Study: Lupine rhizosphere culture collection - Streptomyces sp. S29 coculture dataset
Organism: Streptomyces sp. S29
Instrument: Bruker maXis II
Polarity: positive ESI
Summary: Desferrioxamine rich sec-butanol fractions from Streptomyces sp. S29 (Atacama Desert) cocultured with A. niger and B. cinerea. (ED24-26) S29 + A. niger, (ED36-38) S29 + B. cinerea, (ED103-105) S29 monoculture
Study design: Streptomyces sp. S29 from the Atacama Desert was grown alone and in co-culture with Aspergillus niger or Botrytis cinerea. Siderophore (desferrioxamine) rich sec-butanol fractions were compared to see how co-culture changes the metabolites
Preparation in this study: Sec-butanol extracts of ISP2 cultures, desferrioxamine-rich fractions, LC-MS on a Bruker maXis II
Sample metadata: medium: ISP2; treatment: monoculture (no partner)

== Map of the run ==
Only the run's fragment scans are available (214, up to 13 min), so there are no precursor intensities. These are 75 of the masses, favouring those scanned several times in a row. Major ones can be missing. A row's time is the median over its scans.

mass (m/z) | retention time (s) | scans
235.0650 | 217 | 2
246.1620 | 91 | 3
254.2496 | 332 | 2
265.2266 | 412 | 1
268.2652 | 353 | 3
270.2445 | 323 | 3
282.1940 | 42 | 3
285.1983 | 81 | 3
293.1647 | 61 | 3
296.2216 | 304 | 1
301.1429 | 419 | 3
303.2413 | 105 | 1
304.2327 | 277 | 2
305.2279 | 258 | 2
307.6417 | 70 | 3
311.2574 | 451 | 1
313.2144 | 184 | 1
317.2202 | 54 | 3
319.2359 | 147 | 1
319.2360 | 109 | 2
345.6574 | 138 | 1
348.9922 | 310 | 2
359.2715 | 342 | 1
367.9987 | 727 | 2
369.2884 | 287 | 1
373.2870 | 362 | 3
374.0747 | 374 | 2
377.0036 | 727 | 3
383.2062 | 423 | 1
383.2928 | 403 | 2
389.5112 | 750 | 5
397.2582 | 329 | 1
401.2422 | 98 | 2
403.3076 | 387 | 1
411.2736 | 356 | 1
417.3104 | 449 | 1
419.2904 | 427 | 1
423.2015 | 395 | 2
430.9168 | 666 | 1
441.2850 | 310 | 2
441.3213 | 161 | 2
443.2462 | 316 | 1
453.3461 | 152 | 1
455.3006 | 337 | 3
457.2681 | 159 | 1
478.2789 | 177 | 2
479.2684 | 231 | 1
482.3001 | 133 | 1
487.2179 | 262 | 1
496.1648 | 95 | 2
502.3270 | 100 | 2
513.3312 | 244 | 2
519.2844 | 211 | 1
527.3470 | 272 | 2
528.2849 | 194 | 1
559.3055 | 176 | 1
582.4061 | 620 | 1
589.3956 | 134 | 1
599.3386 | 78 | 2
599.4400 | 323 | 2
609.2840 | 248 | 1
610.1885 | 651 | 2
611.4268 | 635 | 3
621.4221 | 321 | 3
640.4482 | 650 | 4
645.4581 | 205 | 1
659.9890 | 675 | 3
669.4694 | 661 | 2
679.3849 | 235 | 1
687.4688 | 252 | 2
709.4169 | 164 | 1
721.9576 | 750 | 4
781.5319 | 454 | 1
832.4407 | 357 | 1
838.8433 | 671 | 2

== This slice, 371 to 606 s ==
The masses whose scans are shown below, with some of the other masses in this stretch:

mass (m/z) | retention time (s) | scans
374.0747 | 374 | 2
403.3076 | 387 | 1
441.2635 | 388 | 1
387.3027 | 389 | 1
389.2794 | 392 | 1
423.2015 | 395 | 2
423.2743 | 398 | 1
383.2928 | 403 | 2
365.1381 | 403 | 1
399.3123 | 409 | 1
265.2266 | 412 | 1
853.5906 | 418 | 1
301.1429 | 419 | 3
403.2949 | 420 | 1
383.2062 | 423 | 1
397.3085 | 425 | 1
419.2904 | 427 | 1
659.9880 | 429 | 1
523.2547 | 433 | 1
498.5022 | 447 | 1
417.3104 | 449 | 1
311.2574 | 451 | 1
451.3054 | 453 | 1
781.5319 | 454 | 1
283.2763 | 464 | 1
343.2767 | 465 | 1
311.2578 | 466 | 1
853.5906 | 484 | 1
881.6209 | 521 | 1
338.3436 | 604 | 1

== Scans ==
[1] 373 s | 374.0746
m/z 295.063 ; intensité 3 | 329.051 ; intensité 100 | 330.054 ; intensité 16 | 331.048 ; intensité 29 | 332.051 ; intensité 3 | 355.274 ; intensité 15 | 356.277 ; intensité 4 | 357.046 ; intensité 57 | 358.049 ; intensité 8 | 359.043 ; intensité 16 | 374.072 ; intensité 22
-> Losses from the precursor: NH3 to 357.046, CH3NO to 329.051. Candidate ion formulas, none certain: C14H16NO11+ 0.56; C18H17ClN3O2S+ 0.21. If C14H16NO11+: fragments: 357.046 C14H13O11+, 329.051 C13H13O10+. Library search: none.

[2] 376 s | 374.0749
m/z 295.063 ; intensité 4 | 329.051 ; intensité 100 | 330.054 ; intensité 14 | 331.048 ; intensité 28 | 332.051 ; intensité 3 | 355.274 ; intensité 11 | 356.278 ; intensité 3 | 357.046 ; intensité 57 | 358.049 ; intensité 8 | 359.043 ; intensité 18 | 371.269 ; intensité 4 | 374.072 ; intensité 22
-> Losses from the precursor: NH3 to 357.046, CH3NO to 329.051. Candidate ion formulas, none certain: C18H17ClN3O2S+ 0.69; C14H16NO11+ 0.29. If right, neutral C18H16ClN3O2S, [M+H]+. If C18H17ClN3O2S+: fragment formulas: 357.046 C18H14ClN2O2S+, 329.051 C17H14ClN2OS+. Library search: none.

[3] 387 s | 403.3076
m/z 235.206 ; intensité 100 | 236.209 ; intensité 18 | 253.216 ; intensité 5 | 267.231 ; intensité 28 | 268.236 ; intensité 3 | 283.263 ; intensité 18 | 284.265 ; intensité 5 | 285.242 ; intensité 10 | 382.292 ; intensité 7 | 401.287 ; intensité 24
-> Ion formula probably C22H43O6+. Much of the strong signal is not assigned to this ion.

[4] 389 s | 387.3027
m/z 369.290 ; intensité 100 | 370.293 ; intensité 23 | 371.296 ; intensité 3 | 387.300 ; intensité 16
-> Ion C24H39N2O2+, likely [M+H]+ of C24H38N2O2; structure open.
Assigned peaks: 369.290 C24H37N2O+; 387.300 precursor

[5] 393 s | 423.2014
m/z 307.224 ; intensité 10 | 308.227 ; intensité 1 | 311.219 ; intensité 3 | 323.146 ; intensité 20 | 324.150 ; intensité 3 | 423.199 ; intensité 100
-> Ion C20H32NaO8+, likely [M+Na]+ of C20H32O8; structure open.
Assigned peaks: 307.224 C17H32NaO3+; 323.146 C15H24NaO6+; 423.199 precursor

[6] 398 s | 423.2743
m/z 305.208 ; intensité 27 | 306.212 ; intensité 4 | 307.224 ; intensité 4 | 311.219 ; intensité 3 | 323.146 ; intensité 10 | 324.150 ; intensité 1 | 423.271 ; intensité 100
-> Ion formula probably C22H40NaO6+.
Assigned peaks: 305.208 C17H30NaO3+; 307.224 C17H32NaO3+; 311.219 C16H32NaO4+; 323.146 C15H24NaO6+; 423.271 precursor

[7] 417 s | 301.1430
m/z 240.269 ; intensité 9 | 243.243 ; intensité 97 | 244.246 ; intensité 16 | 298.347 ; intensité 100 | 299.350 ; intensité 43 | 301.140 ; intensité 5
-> Ion formula probably C16H22NaO4+. Much of the strong signal is not assigned to this ion.

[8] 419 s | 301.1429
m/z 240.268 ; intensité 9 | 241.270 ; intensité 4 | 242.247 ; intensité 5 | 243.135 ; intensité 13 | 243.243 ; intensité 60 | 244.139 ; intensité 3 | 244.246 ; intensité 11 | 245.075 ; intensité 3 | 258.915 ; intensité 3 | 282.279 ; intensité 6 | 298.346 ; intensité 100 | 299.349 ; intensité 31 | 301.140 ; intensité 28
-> Ion formula probably C16H22NaO4+. Much of the strong signal is not assigned to this ion.

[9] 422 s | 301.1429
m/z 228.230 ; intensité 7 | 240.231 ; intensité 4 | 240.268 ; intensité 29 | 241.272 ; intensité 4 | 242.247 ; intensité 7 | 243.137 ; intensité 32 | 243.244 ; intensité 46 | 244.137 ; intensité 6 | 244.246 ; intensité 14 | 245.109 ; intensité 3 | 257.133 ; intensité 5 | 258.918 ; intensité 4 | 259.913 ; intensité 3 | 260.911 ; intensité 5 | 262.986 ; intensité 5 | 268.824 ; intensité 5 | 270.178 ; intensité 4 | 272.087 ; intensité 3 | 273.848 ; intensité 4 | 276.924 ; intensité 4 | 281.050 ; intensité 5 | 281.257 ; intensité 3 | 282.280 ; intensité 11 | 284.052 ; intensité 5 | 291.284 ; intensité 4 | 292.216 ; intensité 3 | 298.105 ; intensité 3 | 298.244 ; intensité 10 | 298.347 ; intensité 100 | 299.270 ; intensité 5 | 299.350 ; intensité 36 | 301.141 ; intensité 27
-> Ion formula probably C16H22NaO4+. Much of the strong signal is not assigned to this ion.

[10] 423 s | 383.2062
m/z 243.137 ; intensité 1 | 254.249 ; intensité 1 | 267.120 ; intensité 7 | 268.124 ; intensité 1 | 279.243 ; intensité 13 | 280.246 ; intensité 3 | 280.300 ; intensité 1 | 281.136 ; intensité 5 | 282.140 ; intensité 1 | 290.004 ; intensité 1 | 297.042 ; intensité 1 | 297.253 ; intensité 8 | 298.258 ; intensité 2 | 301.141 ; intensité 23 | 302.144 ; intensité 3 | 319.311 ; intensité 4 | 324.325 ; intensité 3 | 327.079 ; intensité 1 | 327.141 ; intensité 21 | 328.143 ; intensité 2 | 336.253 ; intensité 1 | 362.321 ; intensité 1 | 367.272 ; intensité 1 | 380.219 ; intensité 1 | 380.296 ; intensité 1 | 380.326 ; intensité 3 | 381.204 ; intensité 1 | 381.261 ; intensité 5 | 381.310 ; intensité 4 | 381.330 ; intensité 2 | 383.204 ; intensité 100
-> [M+Na]+ of C18H32O7; best candidate, uncertain: Tributyl citrate, CCCCOC(=O)CC(O)(CC(=O)OCCCC)C(=O)OCCCC.
Assigned peaks: 243.137 C16H19O2+; 267.120 C12H20NaO5+; 281.136 C13H22NaO5+; 327.141 C14H24NaO7+; 383.204 precursor
Chance of each structure for C18H32O7 [M+Na]+: 58% Tributyl citrate, CCCCOC(=O)CC(O)(CC(=O)OCCCC)C(=O)OCCCC; 6% C#CCOCCOCCOCCOCCOCCC(=O)OC(C)(C)C; 6% tributan-2-yl 2-hydroxypropane-1,2,3-tricarboxylate, CCC(C)OC(=O)CC(O)(CC(=O)OC(C)CC)C(=O)OC(C)CC; 30% none of these

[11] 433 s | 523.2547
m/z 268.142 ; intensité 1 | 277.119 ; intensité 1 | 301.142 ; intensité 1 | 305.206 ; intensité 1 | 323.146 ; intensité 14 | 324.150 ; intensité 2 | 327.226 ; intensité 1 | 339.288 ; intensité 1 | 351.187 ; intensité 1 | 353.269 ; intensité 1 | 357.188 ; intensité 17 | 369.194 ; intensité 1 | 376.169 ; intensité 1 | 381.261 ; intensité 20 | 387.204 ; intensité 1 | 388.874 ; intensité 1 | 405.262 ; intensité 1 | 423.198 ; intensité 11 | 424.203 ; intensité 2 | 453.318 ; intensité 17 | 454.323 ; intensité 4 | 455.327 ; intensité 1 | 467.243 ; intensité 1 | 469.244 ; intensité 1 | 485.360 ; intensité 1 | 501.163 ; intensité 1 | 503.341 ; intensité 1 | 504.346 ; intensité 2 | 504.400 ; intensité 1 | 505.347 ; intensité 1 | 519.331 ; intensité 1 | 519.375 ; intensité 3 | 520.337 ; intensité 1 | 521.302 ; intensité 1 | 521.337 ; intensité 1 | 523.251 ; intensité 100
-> Ion formula probably C25H40NaO10+.

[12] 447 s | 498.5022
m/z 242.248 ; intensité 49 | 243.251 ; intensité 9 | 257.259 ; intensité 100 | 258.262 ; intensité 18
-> Ion formula probably C30H64N3O2+.
Assigned peaks: 242.248 C15H32NO+; 257.259 C15H33N2O+

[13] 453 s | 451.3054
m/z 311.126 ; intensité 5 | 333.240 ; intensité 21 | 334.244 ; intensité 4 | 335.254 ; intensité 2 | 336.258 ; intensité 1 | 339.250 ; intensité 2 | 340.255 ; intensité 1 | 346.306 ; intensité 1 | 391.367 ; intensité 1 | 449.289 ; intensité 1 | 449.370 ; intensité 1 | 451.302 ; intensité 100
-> Ion C24H44NaO6+, likely [M+Na]+ of C24H44O6; structure open.
Assigned peaks: 333.240 C19H34NaO3+; 339.250 C18H36NaO4+; 451.302 precursor
Chance of each structure for C24H44O6 [M+Na]+: 16% Triheptanoin, CCCCCCC(=O)OCC(COC(=O)CCCCCC)OC(=O)CCCCCC; 6% Sorbitan monooleate, CCCCCCCCC=CCCCCCCCC(=O)OCC(O)C1OCC(O)C1O; 78% none of these

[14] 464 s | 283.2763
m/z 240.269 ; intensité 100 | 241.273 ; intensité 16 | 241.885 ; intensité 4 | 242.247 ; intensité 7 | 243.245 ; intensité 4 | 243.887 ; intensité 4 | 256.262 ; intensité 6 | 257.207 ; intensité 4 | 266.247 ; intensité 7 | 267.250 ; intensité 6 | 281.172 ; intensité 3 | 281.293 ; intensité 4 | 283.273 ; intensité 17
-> Composition C17H35N2O+; not identified further.
Assigned peaks: 240.269 C16H34N+; 242.247 C15H32NO+; 266.247 C17H32NO+; 283.273 precursor
Chance of each structure for C17H34N2O [M+H]+: 11% [(Z)-hexadec-7-enyl]urea, CCCCCCCCC=CCCCCCCNC(N)=O; 89% none of these

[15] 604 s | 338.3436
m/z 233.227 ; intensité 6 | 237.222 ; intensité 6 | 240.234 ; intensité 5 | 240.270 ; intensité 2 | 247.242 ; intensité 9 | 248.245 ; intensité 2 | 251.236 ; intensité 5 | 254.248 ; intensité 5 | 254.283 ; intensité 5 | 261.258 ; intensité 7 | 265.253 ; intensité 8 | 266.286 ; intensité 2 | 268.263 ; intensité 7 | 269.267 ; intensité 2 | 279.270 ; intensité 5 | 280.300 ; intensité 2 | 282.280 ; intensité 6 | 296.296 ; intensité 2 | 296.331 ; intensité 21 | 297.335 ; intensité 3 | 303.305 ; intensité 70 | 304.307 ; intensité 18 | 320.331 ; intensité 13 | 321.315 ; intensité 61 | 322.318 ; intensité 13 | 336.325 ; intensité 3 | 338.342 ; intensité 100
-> Likely the lipid FA 22:1 amide (C22H43NO, [M+H]+).
Assigned peaks: 237.222 C16H29O+; 254.248 C16H32NO+; 254.283 C17H36N+; 261.258 C19H33+; 265.253 C18H33O+; 268.263 C17H34NO+; 282.280 C18H36NO+; 296.331 C20H42N+; 303.305 C22H39+; 320.331 C22H42N+; 321.315 C22H41O+; 338.342 precursor

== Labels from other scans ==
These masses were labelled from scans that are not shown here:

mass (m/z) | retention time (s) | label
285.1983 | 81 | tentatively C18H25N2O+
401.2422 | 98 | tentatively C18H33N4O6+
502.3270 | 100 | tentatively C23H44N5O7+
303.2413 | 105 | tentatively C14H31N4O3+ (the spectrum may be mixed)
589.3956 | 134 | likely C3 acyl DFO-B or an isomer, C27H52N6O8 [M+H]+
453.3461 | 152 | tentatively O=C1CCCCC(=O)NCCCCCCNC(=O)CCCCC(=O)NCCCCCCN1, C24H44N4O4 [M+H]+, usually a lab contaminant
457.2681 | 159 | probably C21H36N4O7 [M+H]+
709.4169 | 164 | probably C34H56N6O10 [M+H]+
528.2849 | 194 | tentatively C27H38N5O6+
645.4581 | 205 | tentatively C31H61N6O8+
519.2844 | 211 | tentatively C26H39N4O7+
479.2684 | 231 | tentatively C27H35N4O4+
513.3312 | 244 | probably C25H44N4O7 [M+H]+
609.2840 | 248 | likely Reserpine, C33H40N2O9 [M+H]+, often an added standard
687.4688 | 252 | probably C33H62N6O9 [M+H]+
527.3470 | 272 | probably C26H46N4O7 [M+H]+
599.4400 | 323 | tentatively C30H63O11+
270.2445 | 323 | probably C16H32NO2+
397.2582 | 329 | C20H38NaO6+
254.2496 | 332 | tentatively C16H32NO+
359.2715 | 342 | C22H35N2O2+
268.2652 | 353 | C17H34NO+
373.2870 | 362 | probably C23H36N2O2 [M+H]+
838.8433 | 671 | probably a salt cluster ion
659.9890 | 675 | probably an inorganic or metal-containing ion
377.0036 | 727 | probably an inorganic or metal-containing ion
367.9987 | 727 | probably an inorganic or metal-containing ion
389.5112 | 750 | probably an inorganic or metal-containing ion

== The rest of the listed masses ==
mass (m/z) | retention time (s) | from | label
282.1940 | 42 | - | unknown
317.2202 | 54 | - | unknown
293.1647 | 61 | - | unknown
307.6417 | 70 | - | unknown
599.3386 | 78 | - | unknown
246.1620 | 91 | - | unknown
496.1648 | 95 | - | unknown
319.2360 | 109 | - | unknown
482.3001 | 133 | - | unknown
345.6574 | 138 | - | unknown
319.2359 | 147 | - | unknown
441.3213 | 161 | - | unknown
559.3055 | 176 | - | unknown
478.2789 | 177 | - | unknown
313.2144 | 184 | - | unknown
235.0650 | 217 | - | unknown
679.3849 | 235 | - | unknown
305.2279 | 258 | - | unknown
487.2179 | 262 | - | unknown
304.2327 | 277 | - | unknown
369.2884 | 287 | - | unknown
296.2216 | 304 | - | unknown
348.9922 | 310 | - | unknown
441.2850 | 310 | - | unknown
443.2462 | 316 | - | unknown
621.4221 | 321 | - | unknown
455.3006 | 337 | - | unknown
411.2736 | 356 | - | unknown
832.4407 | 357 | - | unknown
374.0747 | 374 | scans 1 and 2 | unknown
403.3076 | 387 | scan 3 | tentatively C22H43O6+ (the spectrum may be mixed)
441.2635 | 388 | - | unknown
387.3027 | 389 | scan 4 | probably C24H38N2O2 [M+H]+
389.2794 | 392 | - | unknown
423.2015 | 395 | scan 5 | probably C20H32O8 [M+Na]+
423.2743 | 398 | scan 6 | tentatively C22H40NaO6+
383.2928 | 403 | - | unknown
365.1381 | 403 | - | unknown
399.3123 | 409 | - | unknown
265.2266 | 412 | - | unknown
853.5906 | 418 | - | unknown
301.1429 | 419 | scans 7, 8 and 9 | tentatively C16H22NaO4+ (the spectrum may be mixed)
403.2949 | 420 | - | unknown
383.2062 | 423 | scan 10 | tentatively Tributyl citrate, C18H32O7 [M+Na]+, usually a lab contaminant
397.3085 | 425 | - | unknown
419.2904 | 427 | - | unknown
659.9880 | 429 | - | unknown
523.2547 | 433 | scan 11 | tentatively C25H40NaO10+
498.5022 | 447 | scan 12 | tentatively C30H64N3O2+
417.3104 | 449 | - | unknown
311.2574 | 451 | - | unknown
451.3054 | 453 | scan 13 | probably C24H44O6 [M+Na]+
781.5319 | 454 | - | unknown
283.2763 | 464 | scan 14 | C17H35N2O+
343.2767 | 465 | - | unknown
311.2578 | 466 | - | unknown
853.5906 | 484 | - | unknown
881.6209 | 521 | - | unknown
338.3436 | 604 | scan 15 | likely FA 22:1 amide, C22H43NO [M+H]+, usually a lab contaminant
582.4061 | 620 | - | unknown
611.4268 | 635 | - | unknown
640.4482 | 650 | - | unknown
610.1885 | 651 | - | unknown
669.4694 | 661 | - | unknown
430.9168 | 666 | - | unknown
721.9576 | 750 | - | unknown